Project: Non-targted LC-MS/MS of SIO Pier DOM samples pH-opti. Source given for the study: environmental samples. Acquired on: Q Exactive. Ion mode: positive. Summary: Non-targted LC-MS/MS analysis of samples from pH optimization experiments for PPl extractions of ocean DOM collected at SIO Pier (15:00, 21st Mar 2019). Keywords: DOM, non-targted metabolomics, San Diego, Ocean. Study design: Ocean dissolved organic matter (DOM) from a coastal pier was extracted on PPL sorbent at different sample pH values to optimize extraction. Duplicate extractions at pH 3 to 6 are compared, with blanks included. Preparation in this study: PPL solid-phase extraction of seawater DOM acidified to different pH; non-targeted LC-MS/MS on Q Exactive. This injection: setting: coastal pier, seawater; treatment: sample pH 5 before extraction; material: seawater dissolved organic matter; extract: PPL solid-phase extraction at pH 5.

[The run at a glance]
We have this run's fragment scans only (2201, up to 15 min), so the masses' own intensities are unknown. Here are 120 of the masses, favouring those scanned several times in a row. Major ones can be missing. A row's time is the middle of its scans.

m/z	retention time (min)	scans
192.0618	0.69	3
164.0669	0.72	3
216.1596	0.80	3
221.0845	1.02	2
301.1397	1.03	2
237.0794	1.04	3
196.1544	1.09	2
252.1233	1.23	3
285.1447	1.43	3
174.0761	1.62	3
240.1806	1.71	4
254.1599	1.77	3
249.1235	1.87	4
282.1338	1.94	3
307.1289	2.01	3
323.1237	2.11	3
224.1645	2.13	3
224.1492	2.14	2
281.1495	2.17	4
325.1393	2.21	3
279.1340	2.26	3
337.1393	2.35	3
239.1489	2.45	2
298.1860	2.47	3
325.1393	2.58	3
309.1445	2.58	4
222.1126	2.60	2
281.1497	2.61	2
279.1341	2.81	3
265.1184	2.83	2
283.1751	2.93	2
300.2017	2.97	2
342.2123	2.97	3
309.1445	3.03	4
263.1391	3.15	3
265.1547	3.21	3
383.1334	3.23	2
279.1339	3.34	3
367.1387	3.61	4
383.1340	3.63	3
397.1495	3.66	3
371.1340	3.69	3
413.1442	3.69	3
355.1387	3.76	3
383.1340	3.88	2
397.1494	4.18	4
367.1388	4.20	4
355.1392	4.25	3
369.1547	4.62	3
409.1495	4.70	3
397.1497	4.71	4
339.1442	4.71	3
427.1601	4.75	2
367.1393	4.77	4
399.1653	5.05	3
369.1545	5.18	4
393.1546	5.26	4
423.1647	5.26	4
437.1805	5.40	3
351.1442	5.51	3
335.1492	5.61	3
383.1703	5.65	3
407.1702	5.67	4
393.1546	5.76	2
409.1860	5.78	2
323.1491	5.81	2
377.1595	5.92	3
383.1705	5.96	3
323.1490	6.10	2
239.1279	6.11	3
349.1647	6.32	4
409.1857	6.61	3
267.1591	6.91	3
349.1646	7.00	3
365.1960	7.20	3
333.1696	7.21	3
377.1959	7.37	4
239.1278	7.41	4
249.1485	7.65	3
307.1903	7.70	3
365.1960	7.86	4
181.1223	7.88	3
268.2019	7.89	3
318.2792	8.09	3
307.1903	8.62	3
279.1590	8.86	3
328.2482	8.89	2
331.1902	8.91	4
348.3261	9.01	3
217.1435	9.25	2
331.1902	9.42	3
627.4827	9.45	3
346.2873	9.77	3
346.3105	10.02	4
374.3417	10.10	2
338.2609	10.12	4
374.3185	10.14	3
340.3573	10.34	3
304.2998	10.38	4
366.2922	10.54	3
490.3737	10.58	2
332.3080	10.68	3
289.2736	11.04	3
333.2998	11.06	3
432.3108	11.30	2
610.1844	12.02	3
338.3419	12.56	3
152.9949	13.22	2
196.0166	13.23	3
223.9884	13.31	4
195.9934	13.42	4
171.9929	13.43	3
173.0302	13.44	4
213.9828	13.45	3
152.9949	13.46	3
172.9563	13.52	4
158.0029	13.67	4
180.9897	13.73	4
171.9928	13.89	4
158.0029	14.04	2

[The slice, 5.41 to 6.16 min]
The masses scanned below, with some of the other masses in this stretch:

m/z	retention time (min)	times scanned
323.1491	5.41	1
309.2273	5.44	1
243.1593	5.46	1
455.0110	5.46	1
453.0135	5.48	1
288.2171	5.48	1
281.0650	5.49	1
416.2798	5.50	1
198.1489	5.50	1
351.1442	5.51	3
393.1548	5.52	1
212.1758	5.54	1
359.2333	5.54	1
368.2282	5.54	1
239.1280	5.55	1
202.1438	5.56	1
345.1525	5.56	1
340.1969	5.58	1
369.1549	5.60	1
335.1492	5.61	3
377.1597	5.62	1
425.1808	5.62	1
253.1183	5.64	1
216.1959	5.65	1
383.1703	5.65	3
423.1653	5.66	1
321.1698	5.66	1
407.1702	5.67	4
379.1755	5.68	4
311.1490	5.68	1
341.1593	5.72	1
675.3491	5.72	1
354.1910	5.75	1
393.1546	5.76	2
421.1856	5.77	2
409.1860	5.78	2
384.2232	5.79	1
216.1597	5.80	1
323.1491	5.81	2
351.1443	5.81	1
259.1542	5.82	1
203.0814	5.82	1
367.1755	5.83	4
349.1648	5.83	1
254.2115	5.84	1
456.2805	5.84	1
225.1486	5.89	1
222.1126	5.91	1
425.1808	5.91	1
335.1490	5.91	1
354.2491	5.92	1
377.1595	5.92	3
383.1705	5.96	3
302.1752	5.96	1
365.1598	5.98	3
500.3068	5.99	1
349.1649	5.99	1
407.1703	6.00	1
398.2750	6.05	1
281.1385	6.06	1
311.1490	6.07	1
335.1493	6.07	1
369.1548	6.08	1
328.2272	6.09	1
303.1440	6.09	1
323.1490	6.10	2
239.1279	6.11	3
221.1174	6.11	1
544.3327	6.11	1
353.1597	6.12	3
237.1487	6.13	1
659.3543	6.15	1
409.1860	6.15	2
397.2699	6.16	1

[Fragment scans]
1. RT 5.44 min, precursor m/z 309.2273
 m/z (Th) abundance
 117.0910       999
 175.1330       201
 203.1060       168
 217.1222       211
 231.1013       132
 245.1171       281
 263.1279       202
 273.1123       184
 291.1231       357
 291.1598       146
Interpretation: C15H33O6+; most likely C15H32O6 as [M+H]+. No structure assigned. Much of the strong signal is not assigned to this ion.

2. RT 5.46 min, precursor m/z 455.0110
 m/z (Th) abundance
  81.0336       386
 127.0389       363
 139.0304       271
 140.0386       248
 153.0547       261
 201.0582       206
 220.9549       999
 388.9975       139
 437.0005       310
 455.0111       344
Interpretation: Precursor loses H2O to 437.0005. Low-mass fragments fit 153.0547 C8H9O3+, 127.0389 C6H7O3+, 81.0336 C5H5O+. No confident formula. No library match.

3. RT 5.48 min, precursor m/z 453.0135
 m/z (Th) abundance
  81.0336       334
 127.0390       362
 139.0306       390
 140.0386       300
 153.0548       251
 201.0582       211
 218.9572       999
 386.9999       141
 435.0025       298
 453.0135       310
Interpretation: Precursor loses H2O to 435.0025. Low-mass fragments fit 153.0548 C8H9O3+, 127.0390 C6H7O3+, 81.0336 C5H5O+. No confident formula. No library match.

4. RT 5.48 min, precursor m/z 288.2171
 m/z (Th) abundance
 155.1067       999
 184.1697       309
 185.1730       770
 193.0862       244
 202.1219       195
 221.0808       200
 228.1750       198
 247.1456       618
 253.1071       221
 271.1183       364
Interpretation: Ion formula probably C15H30NO4+. This scan alone may not settle the call.

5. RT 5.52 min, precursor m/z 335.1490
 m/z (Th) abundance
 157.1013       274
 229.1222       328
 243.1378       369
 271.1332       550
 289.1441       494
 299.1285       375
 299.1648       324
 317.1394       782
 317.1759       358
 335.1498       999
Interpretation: C18H23O6+; most likely C18H22O6 as [M+H]+. No structure assigned.
Annotated peaks:
  m/z 335.1498 C18H23O6+ precursor
  m/z 299.1285 C18H19O4+ (loss of 2 H2O)
  m/z 289.1441 C17H21O4+ (loss of CH2O2)
  m/z 271.1332 C17H19O3+ (loss of CH2O2 + H2O)
  m/z 243.1378 C16H19O2+ (loss of C2H4O4)
  m/z 229.1222 C15H17O2+ (loss of C3H6O4)
  m/z 157.1013 C12H13+ (loss of C6H10O6)

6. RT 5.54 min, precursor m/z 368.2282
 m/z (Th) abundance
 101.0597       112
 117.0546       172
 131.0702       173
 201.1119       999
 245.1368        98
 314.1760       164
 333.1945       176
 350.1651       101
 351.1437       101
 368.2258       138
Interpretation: Ion formula probably C16H34NO8+.
Annotated peaks:
  m/z 368.2258 C16H34NO8+ precursor
  m/z 201.1119 C10H17O4+
  m/z 131.0702 C6H11O3+
  m/z 117.0546 C5H9O3+
  m/z 101.0597 C5H9O2+

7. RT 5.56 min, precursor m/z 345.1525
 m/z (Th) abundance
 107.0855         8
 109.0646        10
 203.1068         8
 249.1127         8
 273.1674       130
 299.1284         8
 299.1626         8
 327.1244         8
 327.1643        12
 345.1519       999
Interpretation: C14H26NaO8+; most likely C14H26O8 as [M+Na]+. No structure assigned. Another ion of the same compound would help confirm this.
Annotated peaks:
  m/z 345.1519 C14H26NaO8+ precursor
  m/z 273.1674 C12H26NaO5+ (loss of C2O3)
  m/z 249.1127 C14H17O4+
  m/z 203.1068 C13H15O2+
  m/z 109.0646 C7H9O+
  m/z 107.0855 C8H11+

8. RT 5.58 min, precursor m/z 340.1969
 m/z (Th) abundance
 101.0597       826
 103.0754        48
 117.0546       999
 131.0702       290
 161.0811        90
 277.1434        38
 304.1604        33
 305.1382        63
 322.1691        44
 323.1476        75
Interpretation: Elutes with scan 7, and together they fit one molecule, C14H26O8, as [M+Na]+ there and [M+NH4]+ here. That would make the ion C14H30NO8+.
Annotated peaks:
  m/z 161.0811 C7H13O4+ (loss of C7H17NO4)
  m/z 131.0702 C6H11O3+
  m/z 117.0546 C5H9O3+
  m/z 103.0754 C5H11O2+
  m/z 101.0597 C5H9O2+

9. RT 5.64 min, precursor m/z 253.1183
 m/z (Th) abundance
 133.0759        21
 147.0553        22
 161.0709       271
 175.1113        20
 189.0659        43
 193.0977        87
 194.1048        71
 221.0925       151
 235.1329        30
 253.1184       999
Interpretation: C12H17N2O4+; most likely C12H16N2O4 as [M+H]+. No structure assigned.
Candidates for C12H16N2O4 [M+H]+, with the chance of each:
  methyl 3-[5-(3-methoxy-3-oxopropyl)pyrazin-2-yl]propanoate, COC(=O)CCc1cnc(CCC(=O)OC)cn1, p=0.11
  other, p=0.89
Annotated peaks:
  m/z 253.1184 C12H17N2O4+ precursor
  m/z 221.0925 C11H13N2O3+ (loss of CH4O)
  m/z 194.1048 C10H14N2O2+•
  m/z 193.0977 C10H13N2O2+ (loss of C2H4O2)
  m/z 189.0659 C10H9N2O2+
  m/z 161.0709 C9H9N2O+ (loss of C3H8O3)
  m/z 147.0553 C8H7N2O+ (loss of C4H10O3)
  m/z 133.0759 C8H9N2+ (loss of C4H8O4)

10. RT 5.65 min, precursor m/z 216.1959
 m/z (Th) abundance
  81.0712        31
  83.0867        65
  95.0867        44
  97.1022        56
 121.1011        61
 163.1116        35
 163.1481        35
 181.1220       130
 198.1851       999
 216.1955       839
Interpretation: Precursor loses H2O to 198.1851. Ranked ion formulas (unconfirmed): C12H26NO2+, score 0.89. If right, neutral C12H25NO2, [M+H]+. If C12H26NO2+: fragment formulas: 198.1851 C12H24NO+, 121.1011 C9H13+. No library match.

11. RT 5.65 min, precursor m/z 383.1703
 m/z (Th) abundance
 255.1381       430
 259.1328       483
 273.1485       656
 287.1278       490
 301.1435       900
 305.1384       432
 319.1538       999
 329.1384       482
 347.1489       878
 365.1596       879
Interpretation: C19H27O8+; most likely C19H26O8 as [M+H]+. No structure assigned.
Annotated peaks:
  m/z 365.1596 C19H25O7+ (loss of H2O)
  m/z 347.1489 C19H23O6+ (loss of 2 H2O)
  m/z 329.1384 C19H21O5+ (loss of 3 H2O)
  m/z 319.1538 C18H23O5+ (loss of CH2O2 + H2O)
  m/z 305.1384 C17H21O5+ (loss of C2H6O3)
  m/z 301.1435 C18H21O4+
  m/z 287.1278 C17H19O4+
  m/z 273.1485 C17H21O3+ (loss of C2H6O5)
  m/z 259.1328 C16H19O3+ (loss of C3H8O5)
  m/z 255.1381 C17H19O2+

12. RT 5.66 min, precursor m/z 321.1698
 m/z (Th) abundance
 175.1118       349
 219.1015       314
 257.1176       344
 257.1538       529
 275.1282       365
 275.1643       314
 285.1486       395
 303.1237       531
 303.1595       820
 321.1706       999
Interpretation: C18H25O5+; most likely C18H24O5 as [M+H]+. No structure assigned.
Annotated peaks:
  m/z 321.1706 C18H25O5+ precursor
  m/z 303.1595 C18H23O4+ (loss of H2O)
  m/z 285.1486 C18H21O3+ (loss of 2 H2O)
  m/z 275.1643 C17H23O3+ (loss of CH2O2)
  m/z 275.1282 C16H19O4+ (loss of C2H6O)
  m/z 257.1538 C17H21O2+ (loss of CH2O2 + H2O)
  m/z 257.1176 C16H17O3+
  m/z 219.1015 C13H15O3+ (loss of C5H10O2)
  m/z 175.1118 C12H15O+ (loss of C6H10O4)

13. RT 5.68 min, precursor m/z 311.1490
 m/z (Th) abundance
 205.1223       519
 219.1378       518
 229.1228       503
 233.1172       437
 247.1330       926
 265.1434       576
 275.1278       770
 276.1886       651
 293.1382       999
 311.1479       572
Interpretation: C16H23O6+; most likely C16H22O6 as [M+H]+. No structure assigned.
Annotated peaks:
  m/z 311.1479 C16H23O6+ precursor
  m/z 293.1382 C16H21O5+ (loss of H2O)
  m/z 275.1278 C16H19O4+ (loss of 2 H2O)
  m/z 265.1434 C15H21O4+ (loss of CH2O2)
  m/z 247.1330 C15H19O3+ (loss of CH2O2 + H2O)
  m/z 233.1172 C14H17O3+ (loss of C2H6O3)
  m/z 229.1228 C15H17O2+
  m/z 219.1378 C14H19O2+ (loss of C2H4O4)
  m/z 205.1223 C13H17O2+ (loss of C3H6O4)

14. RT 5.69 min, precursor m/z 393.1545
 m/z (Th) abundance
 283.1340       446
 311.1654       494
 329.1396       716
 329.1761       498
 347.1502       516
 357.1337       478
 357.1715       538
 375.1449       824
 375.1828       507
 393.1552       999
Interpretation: C20H25O8+; most likely C20H24O8 as [M+H]+. No structure assigned.
Annotated peaks:
  m/z 393.1552 C20H25O8+ precursor
  m/z 357.1337 C20H21O6+ (loss of 2 H2O)

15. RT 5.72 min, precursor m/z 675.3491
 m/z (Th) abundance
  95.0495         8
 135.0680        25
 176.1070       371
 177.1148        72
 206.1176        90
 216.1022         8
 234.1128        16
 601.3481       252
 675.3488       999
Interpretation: Precursor loses C2H2O3 to 601.3481. Ranked ion formulas (unconfirmed): C35H51N2O11+, score 0.29. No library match.

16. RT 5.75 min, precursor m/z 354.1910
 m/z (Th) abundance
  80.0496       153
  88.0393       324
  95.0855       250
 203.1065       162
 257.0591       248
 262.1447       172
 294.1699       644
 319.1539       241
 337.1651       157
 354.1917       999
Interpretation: C18H28NO6+; most likely C18H27NO6 as [M+H]+. No structure assigned.
Candidates for C18H27NO6 [M+H]+, with the chance of each:
  COC(=O)CC1C(C(C)=CC=CC(C)C(=O)OC)CNC1C(=O)OC (in silico), p=0.14
  other, p=0.86
Annotated peaks:
  m/z 354.1917 C18H28NO6+ precursor
  m/z 337.1651 C18H25O6+ (loss of NH3)
  m/z 319.1539 C18H23O5+ (loss of H2O + NH3)
  m/z 294.1699 C16H24NO4+ (loss of C2H4O2)
  m/z 203.1065 C13H15O2+ (loss of C5H13NO4)
  m/z 95.0855 C7H11+
  m/z 88.0393 C3H6NO2+
  m/z 80.0496 C5H6N+

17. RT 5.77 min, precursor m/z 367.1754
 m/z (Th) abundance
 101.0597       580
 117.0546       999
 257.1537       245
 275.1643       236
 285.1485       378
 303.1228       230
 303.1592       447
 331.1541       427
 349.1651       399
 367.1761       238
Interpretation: C19H27O7+; most likely C19H26O7 as [M+H]+. No structure assigned.
Annotated peaks:
  m/z 367.1761 C19H27O7+ precursor
  m/z 349.1651 C19H25O6+ (loss of H2O)
  m/z 331.1541 C19H23O5+ (loss of 2 H2O)
  m/z 303.1592 C18H23O4+ (loss of CH2O2 + H2O)
  m/z 303.1228 C17H19O5+
  m/z 285.1485 C18H21O3+
  m/z 275.1643 C17H23O3+ (loss of C2H4O4)
  m/z 257.1537 C17H21O2+ (loss of C2H6O5)
  m/z 117.0546 C5H9O3+
  m/z 101.0597 C5H9O2+

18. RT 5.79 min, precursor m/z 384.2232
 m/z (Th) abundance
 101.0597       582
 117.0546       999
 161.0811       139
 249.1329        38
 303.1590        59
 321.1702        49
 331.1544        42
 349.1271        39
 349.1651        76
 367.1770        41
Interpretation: Low-mass fragments fit 161.0811 C7H13O4+, 117.0546 C5H9O3+, 101.0597 C5H9O2+. Ranked ion formulas (unconfirmed): C16H34NO9+, score 0.41. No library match.

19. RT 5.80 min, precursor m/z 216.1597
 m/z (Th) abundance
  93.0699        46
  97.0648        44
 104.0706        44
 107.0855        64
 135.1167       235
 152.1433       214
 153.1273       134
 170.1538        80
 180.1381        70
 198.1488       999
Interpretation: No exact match. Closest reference: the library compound, CCCC(C)CC(CN)CC(=O)O ([M+H]+ 188.1645), shifted by +27.9949 (+CO). Formula C11H21NO3, [M+H]+. Treat the relationship as a lead only.
Annotated peaks:
  m/z 198.1488 C11H20NO2+ (loss of H2O)
  m/z 180.1381 C11H18NO+ (loss of 2 H2O)
  m/z 170.1538 C10H20NO+ (loss of CH2O2)
  m/z 153.1273 C10H17O+ (loss of CH5NO2)
  m/z 152.1433 C10H18N+ (loss of CH2O2 + H2O)
  m/z 135.1167 C10H15+
  m/z 107.0855 C8H11+
  m/z 97.0648 C6H9O+ (loss of C5H13NO2)
  m/z 93.0699 C7H9+

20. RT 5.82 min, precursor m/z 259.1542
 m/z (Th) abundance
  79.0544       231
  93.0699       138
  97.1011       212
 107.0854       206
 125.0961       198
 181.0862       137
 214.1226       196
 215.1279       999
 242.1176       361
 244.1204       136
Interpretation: Precursor loses C6H10O5 to 97.1011. Low-mass fragments fit 125.0961 C8H13O+, 107.0854 C8H11+, 97.1011 C7H13+, 93.0699 C7H9+, 79.0544 C6H7+. No confident formula. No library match.

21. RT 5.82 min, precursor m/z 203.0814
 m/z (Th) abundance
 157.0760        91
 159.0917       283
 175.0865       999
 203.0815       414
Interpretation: C11H11N2O2+; most likely C11H10N2O2 as [M+H]+. No structure assigned.
Candidates for C11H10N2O2 [M+H]+, with the chance of each:
  6,7-dimethylquinoxaline-2-carboxylic acid, Cc1cc2ncc(C(=O)O)nc2cc1C, p=0.29
  other, p=0.71
Annotated peaks:
  m/z 203.0815 C11H11N2O2+ precursor
  m/z 175.0865 C10H11N2O+ (loss of CO)
  m/z 159.0917 C10H11N2+ (loss of CO2)
  m/z 157.0760 C10H9N2+ (loss of CH2O2)

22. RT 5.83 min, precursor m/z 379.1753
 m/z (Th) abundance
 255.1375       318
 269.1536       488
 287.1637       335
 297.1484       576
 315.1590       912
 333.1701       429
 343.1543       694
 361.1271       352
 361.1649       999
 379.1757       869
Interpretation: C20H27O7+; most likely C20H26O7 as [M+H]+. No structure assigned.
Annotated peaks:
  m/z 379.1757 C20H27O7+ precursor
  m/z 361.1649 C20H25O6+ (loss of H2O)
  m/z 343.1543 C20H23O5+ (loss of 2 H2O)
  m/z 333.1701 C19H25O5+ (loss of CH2O2)
  m/z 315.1590 C19H23O4+ (loss of CH2O2 + H2O)
  m/z 297.1484 C19H21O3+
  m/z 287.1637 C18H23O3+ (loss of C2H4O4)
  m/z 269.1536 C18H21O2+ (loss of C2H6O5)
  m/z 255.1375 C17H19O2+ (loss of C3H8O5)

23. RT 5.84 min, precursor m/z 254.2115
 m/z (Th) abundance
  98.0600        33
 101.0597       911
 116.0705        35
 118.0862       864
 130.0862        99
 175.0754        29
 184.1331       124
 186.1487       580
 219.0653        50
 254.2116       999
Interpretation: The ion is C15H28NO2+.
Annotated peaks:
  m/z 254.2116 C15H28NO2+ precursor
  m/z 186.1487 C10H20NO2+ (loss of C5H8)
  m/z 184.1331 C10H18NO2+ (loss of C5H10)
  m/z 130.0862 C6H12NO2+ (loss of C9H16)
  m/z 118.0862 C5H12NO2+ (loss of C10H16)
  m/z 101.0597 C5H9O2+ (loss of C10H19N)

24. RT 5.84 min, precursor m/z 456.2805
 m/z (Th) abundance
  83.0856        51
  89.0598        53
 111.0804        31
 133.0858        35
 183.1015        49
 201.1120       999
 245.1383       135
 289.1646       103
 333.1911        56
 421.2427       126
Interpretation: C20H42NO10+; most likely C20H38O10 as [M+NH4]+. No structure assigned.
Candidates for C20H38O10 [M+NH4]+, with the chance of each:
  O=C(O)CCCCCCC(=O)OCCOCCOCCOCCOCCOCCO (in silico), p=0.18
  other, p=0.82
Annotated peaks:
  m/z 421.2427 C20H37O9+ (loss of H2O + NH3)
  m/z 245.1383 C12H21O5+
  m/z 201.1120 C10H17O4+
  m/z 183.1015 C10H15O3+
  m/z 89.0598 C4H9O2+
  m/z 83.0856 C6H11+

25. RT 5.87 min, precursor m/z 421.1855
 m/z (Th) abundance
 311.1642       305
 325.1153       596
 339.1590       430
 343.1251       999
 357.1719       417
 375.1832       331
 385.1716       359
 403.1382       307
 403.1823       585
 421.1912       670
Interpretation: No confident formula. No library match.

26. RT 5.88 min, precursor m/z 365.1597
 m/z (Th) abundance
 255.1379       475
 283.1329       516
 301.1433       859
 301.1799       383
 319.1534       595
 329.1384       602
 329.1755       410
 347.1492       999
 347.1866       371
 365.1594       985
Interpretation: The ion is C19H25O7+.
Annotated peaks:
  m/z 365.1594 C19H25O7+ precursor
  m/z 347.1492 C19H23O6+ (loss of H2O)
  m/z 329.1384 C19H21O5+ (loss of 2 H2O)
  m/z 319.1534 C18H23O5+ (loss of CH2O2)
  m/z 301.1433 C18H21O4+ (loss of CH2O2 + H2O)
  m/z 283.1329 C18H19O3+
  m/z 255.1379 C17H19O2+ (loss of C2H6O5)

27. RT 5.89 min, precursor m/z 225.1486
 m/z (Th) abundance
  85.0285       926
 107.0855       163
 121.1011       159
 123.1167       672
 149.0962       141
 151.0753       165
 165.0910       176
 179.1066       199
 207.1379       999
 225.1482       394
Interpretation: The ion is C13H21O3+.
Annotated peaks:
  m/z 225.1482 C13H21O3+ precursor
  m/z 207.1379 C13H19O2+ (loss of H2O)
  m/z 179.1066 C11H15O2+ (loss of C2H6O)
  m/z 165.0910 C10H13O2+ (loss of C3H8O)
  m/z 151.0753 C9H11O2+ (loss of C4H10O)
  m/z 149.0962 C10H13O+ (loss of C3H8O2)
  m/z 123.1167 C9H15+ (loss of C4H6O3)
  m/z 121.1011 C9H13+ (loss of C4H8O3)
  m/z 107.0855 C8H11+ (loss of C5H10O3)
  m/z 85.0285 C4H5O2+ (loss of C9H16O)

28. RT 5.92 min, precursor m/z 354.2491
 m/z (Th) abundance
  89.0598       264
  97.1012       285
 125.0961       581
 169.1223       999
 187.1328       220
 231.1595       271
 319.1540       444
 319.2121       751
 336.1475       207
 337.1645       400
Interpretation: Precursor loses H2O + NH3 to 319.2121. Low-mass fragments fit 125.0961 C8H13O+, 97.1012 C7H13+, 89.0598 C4H9O2+. Ranked ion formulas (unconfirmed): C16H36NO7+, score 0.38. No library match.

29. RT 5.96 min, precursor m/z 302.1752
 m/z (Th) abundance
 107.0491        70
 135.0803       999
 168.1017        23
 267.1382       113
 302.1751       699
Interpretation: The ion is C18H24NO3+.
Annotated peaks:
  m/z 302.1751 C18H24NO3+ precursor
  m/z 267.1382 C18H19O2+ (loss of H2O + NH3)
  m/z 135.0803 C9H11O+ (loss of C9H13NO2)
  m/z 107.0491 C7H7O+ (loss of C11H17NO2)

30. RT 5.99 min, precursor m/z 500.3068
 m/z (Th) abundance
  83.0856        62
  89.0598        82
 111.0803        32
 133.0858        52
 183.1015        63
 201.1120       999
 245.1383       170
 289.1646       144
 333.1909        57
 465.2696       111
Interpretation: C22H46NO11+; most likely C22H42O11 as [M+NH4]+. No structure assigned.
Annotated peaks:
  m/z 465.2696 C22H41O10+ (loss of H2O + NH3)
  m/z 245.1383 C12H21O5+
  m/z 201.1120 C10H17O4+
  m/z 183.1015 C10H15O3+
  m/z 133.0858 C6H13O3+
  m/z 89.0598 C4H9O2+
  m/z 83.0856 C6H11+

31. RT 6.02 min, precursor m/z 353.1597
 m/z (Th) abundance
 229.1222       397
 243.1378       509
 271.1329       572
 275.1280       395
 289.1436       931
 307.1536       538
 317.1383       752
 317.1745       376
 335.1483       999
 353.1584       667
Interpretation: C18H25O7+; most likely C18H24O7 as [M+H]+. No structure assigned.
Annotated peaks:
  m/z 353.1584 C18H25O7+ precursor
  m/z 335.1483 C18H23O6+ (loss of H2O)
  m/z 317.1383 C18H21O5+ (loss of 2 H2O)
  m/z 307.1536 C17H23O5+ (loss of CH2O2)
  m/z 289.1436 C17H21O4+ (loss of CH2O2 + H2O)
  m/z 275.1280 C16H19O4+ (loss of C2H6O3)
  m/z 271.1329 C17H19O3+
  m/z 243.1378 C16H19O2+ (loss of C2H6O5)
  m/z 229.1222 C15H17O2+ (loss of C3H8O5)

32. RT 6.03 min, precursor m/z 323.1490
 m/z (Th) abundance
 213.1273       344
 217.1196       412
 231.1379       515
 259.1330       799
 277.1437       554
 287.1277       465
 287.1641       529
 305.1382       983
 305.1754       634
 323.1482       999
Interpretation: C17H23O6+; most likely C17H22O6 as [M+H]+. No structure assigned.
Annotated peaks:
  m/z 323.1482 C17H23O6+ precursor
  m/z 305.1382 C17H21O5+ (loss of H2O)
  m/z 287.1277 C17H19O4+ (loss of 2 H2O)
  m/z 277.1437 C16H21O4+ (loss of CH2O2)
  m/z 259.1330 C16H19O3+ (loss of CH2O2 + H2O)
  m/z 231.1379 C15H19O2+ (loss of C2H4O4)
  m/z 213.1273 C15H17O+ (loss of C2H6O5)

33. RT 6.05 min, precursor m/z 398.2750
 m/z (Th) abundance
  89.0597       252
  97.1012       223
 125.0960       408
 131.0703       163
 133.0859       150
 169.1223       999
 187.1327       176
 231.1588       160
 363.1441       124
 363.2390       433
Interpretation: C18H40NO8+; most likely C18H36O8 as [M+NH4]+. No structure assigned.
Annotated peaks:
  m/z 187.1327 C10H19O3+
  m/z 169.1223 C10H17O2+
  m/z 133.0859 C6H13O3+
  m/z 131.0703 C6H11O3+
  m/z 125.0960 C8H13O+
  m/z 97.1012 C7H13+
  m/z 89.0597 C4H9O2+

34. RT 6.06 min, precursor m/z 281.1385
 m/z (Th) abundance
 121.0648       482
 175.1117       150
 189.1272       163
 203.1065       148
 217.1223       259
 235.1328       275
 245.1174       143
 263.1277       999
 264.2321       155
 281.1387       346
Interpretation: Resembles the [M+H]+ spectrum of a known compound (CC1C(=O)OC2C3=C(CO)C(=O)C=CC3(C)CCC12, m/z 263.1278); the precursor differs by +H2O. That gives C15H21O5+. The formula is firmer than the structure.
Annotated peaks:
  m/z 281.1387 C15H21O5+ precursor
  m/z 263.1277 C15H19O4+ (loss of H2O)
  m/z 245.1174 C15H17O3+ (loss of 2 H2O)
  m/z 235.1328 C14H19O3+ (loss of CH2O2)
  m/z 217.1223 C14H17O2+ (loss of CH2O2 + H2O)
  m/z 203.1065 C13H15O2+ (loss of C2H6O3)
  m/z 189.1272 C13H17O+ (loss of C2H4O4)
  m/z 175.1117 C12H15O+ (loss of C3H6O4)
  m/z 121.0648 C8H9O+ (loss of C7H12O4)

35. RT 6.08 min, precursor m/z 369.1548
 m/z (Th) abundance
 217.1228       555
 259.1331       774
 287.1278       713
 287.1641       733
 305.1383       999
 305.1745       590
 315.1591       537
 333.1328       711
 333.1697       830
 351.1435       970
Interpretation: C18H25O8+; most likely C18H24O8 as [M+H]+. No structure assigned.
Annotated peaks:
  m/z 351.1435 C18H23O7+ (loss of H2O)
  m/z 333.1328 C18H21O6+ (loss of 2 H2O)
  m/z 305.1383 C17H21O5+ (loss of CH2O2 + H2O)
  m/z 287.1278 C17H19O4+
  m/z 259.1331 C16H19O3+ (loss of C2H6O5)
  m/z 217.1228 C14H17O2+ (loss of C4H8O6)

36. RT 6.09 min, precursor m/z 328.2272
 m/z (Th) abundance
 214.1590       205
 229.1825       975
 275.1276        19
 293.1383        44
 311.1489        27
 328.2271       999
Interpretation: Ion formula probably C21H30NO2+.
Annotated peaks:
  m/z 328.2271 C21H30NO2+ precursor
  m/z 229.1825 C16H23N+•
  m/z 214.1590 C15H20N+ (loss of C6H10O2)

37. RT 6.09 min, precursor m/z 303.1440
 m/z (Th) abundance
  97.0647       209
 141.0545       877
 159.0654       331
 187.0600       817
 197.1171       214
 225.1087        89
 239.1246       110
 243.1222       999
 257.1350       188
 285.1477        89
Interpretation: C14H23O7+; most likely C14H22O7 as [M+H]+. No structure assigned.
Annotated peaks:
  m/z 243.1222 C12H19O5+ (loss of C2H4O2)
  m/z 197.1171 C11H17O3+ (loss of C3H6O4)
  m/z 187.0600 C8H11O5+ (loss of C6H12O2)
  m/z 159.0654 C7H11O4+ (loss of C7H12O3)
  m/z 141.0545 C7H9O3+ (loss of C7H14O4)
  m/z 97.0647 C6H9O+

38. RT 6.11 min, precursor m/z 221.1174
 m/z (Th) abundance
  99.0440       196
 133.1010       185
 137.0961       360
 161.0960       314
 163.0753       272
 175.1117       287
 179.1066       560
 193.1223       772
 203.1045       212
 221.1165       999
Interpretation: The ion is C13H17O3+.
Annotated peaks:
  m/z 221.1165 C13H17O3+ precursor
  m/z 193.1223 C12H17O2+ (loss of CO)
  m/z 179.1066 C11H15O2+ (loss of C2H2O)
  m/z 175.1117 C12H15O+ (loss of CH2O2)
  m/z 163.0753 C10H11O2+ (loss of C3H6O)
  m/z 161.0960 C11H13O+ (loss of C2H4O2)
  m/z 137.0961 C9H13O+ (loss of C4H4O2)
  m/z 133.1010 C10H13+ (loss of C3H4O3)
  m/z 99.0440 C5H7O2+ (loss of C8H10O)

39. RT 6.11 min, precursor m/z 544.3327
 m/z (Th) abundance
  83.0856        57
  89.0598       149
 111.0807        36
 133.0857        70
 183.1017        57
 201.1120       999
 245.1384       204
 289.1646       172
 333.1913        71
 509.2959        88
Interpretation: [M+NH4]+ of C24H46O12; best candidate, uncertain: O=C(CCCCCCC(=O)OCCOCCOCCOCCO)OCCOCCOCCOCCO.
Candidates for C24H46O12 [M+NH4]+, with the chance of each:
  O=C(CCCCCCC(=O)OCCOCCOCCOCCO)OCCOCCOCCOCCO, p=0.62
  other, p=0.38
Annotated peaks:
  m/z 509.2959 C24H45O11+ (loss of H2O + NH3)
  m/z 289.1646 C14H25O6+
  m/z 245.1384 C12H21O5+
  m/z 201.1120 C10H17O4+
  m/z 183.1017 C10H15O3+
  m/z 133.0857 C6H13O3+
  m/z 89.0598 C4H9O2+
  m/z 83.0856 C6H11+

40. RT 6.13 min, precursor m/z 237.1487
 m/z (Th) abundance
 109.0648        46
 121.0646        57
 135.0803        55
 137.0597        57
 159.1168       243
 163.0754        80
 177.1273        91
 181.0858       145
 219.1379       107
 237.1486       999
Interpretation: C14H21O3+; most likely C14H20O3 as [M+H]+. No structure assigned.
Annotated peaks:
  m/z 237.1486 C14H21O3+ precursor
  m/z 219.1379 C14H19O2+ (loss of H2O)
  m/z 181.0858 C10H13O3+ (loss of C4H8)
  m/z 177.1273 C12H17O+ (loss of C2H4O2)
  m/z 163.0754 C10H11O2+ (loss of C4H10O)
  m/z 159.1168 C12H15+ (loss of C2H6O3)
  m/z 137.0597 C8H9O2+ (loss of C6H12O)
  m/z 135.0803 C9H11O+ (loss of C5H10O2)
  m/z 121.0646 C8H9O+ (loss of C6H12O2)
  m/z 109.0648 C7H9O+ (loss of C7H12O2)

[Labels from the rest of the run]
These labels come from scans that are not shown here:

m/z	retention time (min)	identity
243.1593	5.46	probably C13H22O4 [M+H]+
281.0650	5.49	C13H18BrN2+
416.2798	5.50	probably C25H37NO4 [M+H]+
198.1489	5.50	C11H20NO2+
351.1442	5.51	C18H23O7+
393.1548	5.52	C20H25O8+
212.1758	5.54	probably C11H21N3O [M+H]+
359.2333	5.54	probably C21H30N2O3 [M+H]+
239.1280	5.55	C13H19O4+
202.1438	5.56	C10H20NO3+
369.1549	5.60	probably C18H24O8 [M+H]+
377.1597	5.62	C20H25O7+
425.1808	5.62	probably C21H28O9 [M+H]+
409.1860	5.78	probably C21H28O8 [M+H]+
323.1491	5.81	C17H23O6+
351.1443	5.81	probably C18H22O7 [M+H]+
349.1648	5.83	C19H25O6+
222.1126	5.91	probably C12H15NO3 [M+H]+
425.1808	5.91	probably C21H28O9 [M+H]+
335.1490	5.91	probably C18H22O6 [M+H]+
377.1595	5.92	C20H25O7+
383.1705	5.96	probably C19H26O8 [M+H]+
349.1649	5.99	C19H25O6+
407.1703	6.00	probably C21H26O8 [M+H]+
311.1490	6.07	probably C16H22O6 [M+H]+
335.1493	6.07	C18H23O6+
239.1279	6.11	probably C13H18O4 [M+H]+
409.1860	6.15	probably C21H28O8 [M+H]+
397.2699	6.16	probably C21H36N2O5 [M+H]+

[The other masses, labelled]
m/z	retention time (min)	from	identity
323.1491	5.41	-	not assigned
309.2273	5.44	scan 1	probably C15H32O6 [M+H]+ (the spectrum may be mixed)
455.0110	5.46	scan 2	not assigned
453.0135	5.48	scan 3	not assigned
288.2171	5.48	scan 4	tentatively C15H30NO4+
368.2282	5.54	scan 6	tentatively C16H34NO8+
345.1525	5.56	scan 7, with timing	probably [M+Na]+ of the molecule that gives 340.1969 (C14H26O8)
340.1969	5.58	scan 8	probably C14H26O8 [M+NH4]+
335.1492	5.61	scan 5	probably C18H22O6 [M+H]+
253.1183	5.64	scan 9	probably C12H16N2O4 [M+H]+
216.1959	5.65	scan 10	not assigned
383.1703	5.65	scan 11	probably C19H26O8 [M+H]+
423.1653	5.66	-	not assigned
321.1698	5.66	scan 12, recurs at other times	probably C18H24O5 [M+H]+ (perhaps background, or a peak's tail)
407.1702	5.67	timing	probably [M+H-H2O]+ of the molecule that gives 425.1808 (C21H28O9)
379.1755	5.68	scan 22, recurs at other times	probably C20H26O7 [M+H]+ (perhaps background, or a peak's tail)
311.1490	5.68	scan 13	probably C16H22O6 [M+H]+
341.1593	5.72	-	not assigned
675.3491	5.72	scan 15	not assigned
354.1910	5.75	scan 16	probably C18H27NO6 [M+H]+
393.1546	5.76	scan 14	probably C20H24O8 [M+H]+
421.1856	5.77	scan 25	not assigned
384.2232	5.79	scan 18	not assigned
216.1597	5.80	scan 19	probably C11H21NO3 [M+H]+
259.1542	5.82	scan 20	not assigned
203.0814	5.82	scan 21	probably C11H10N2O2 [M+H]+
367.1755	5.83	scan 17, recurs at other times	probably C19H26O7 [M+H]+ (perhaps background, or a peak's tail)
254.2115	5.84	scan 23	C15H28NO2+
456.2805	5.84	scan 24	probably C20H38O10 [M+NH4]+
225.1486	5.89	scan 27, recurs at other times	C13H21O3+ (perhaps background, or a peak's tail)
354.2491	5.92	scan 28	not assigned
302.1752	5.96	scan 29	C18H24NO3+
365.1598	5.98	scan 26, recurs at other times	C19H25O7+ (perhaps background, or a peak's tail)
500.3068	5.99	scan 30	probably C22H42O11 [M+NH4]+
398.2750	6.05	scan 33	probably C18H36O8 [M+NH4]+
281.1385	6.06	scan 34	C15H21O5+
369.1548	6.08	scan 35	probably C18H24O8 [M+H]+
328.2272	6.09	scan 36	tentatively C21H30NO2+
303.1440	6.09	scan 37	probably C14H22O7 [M+H]+
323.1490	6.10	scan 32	probably C17H22O6 [M+H]+
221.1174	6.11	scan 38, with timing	probably [M+H-H2O]+ of the molecule that gives 239.1279 (C13H18O4)
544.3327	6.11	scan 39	tentatively O=C(CCCCCCC(=O)OCCOCCOCCOCCO)OCCOCCOCCOCCO, C24H46O12 [M+NH4]+, usually a lab contaminant
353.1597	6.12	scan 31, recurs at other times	probably C18H24O7 [M+H]+ (perhaps background, or a peak's tail)
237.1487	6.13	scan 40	probably C14H20O3 [M+H]+
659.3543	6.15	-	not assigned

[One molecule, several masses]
- At 5.58 min, 2 masses probably come from one molecule, C14H26O8: 340.1969 [M+NH4]+ and 345.1525 [M+Na]+.
- At 5.62 min, 2 masses probably come from one molecule, C21H28O9: 425.1808 [M+H]+ and 407.1702 [M+H-H2O]+.
- At 6.11 min, 2 masses probably come from one molecule, C13H18O4: 239.1279 [M+H]+ and 221.1174 [M+H-H2O]+.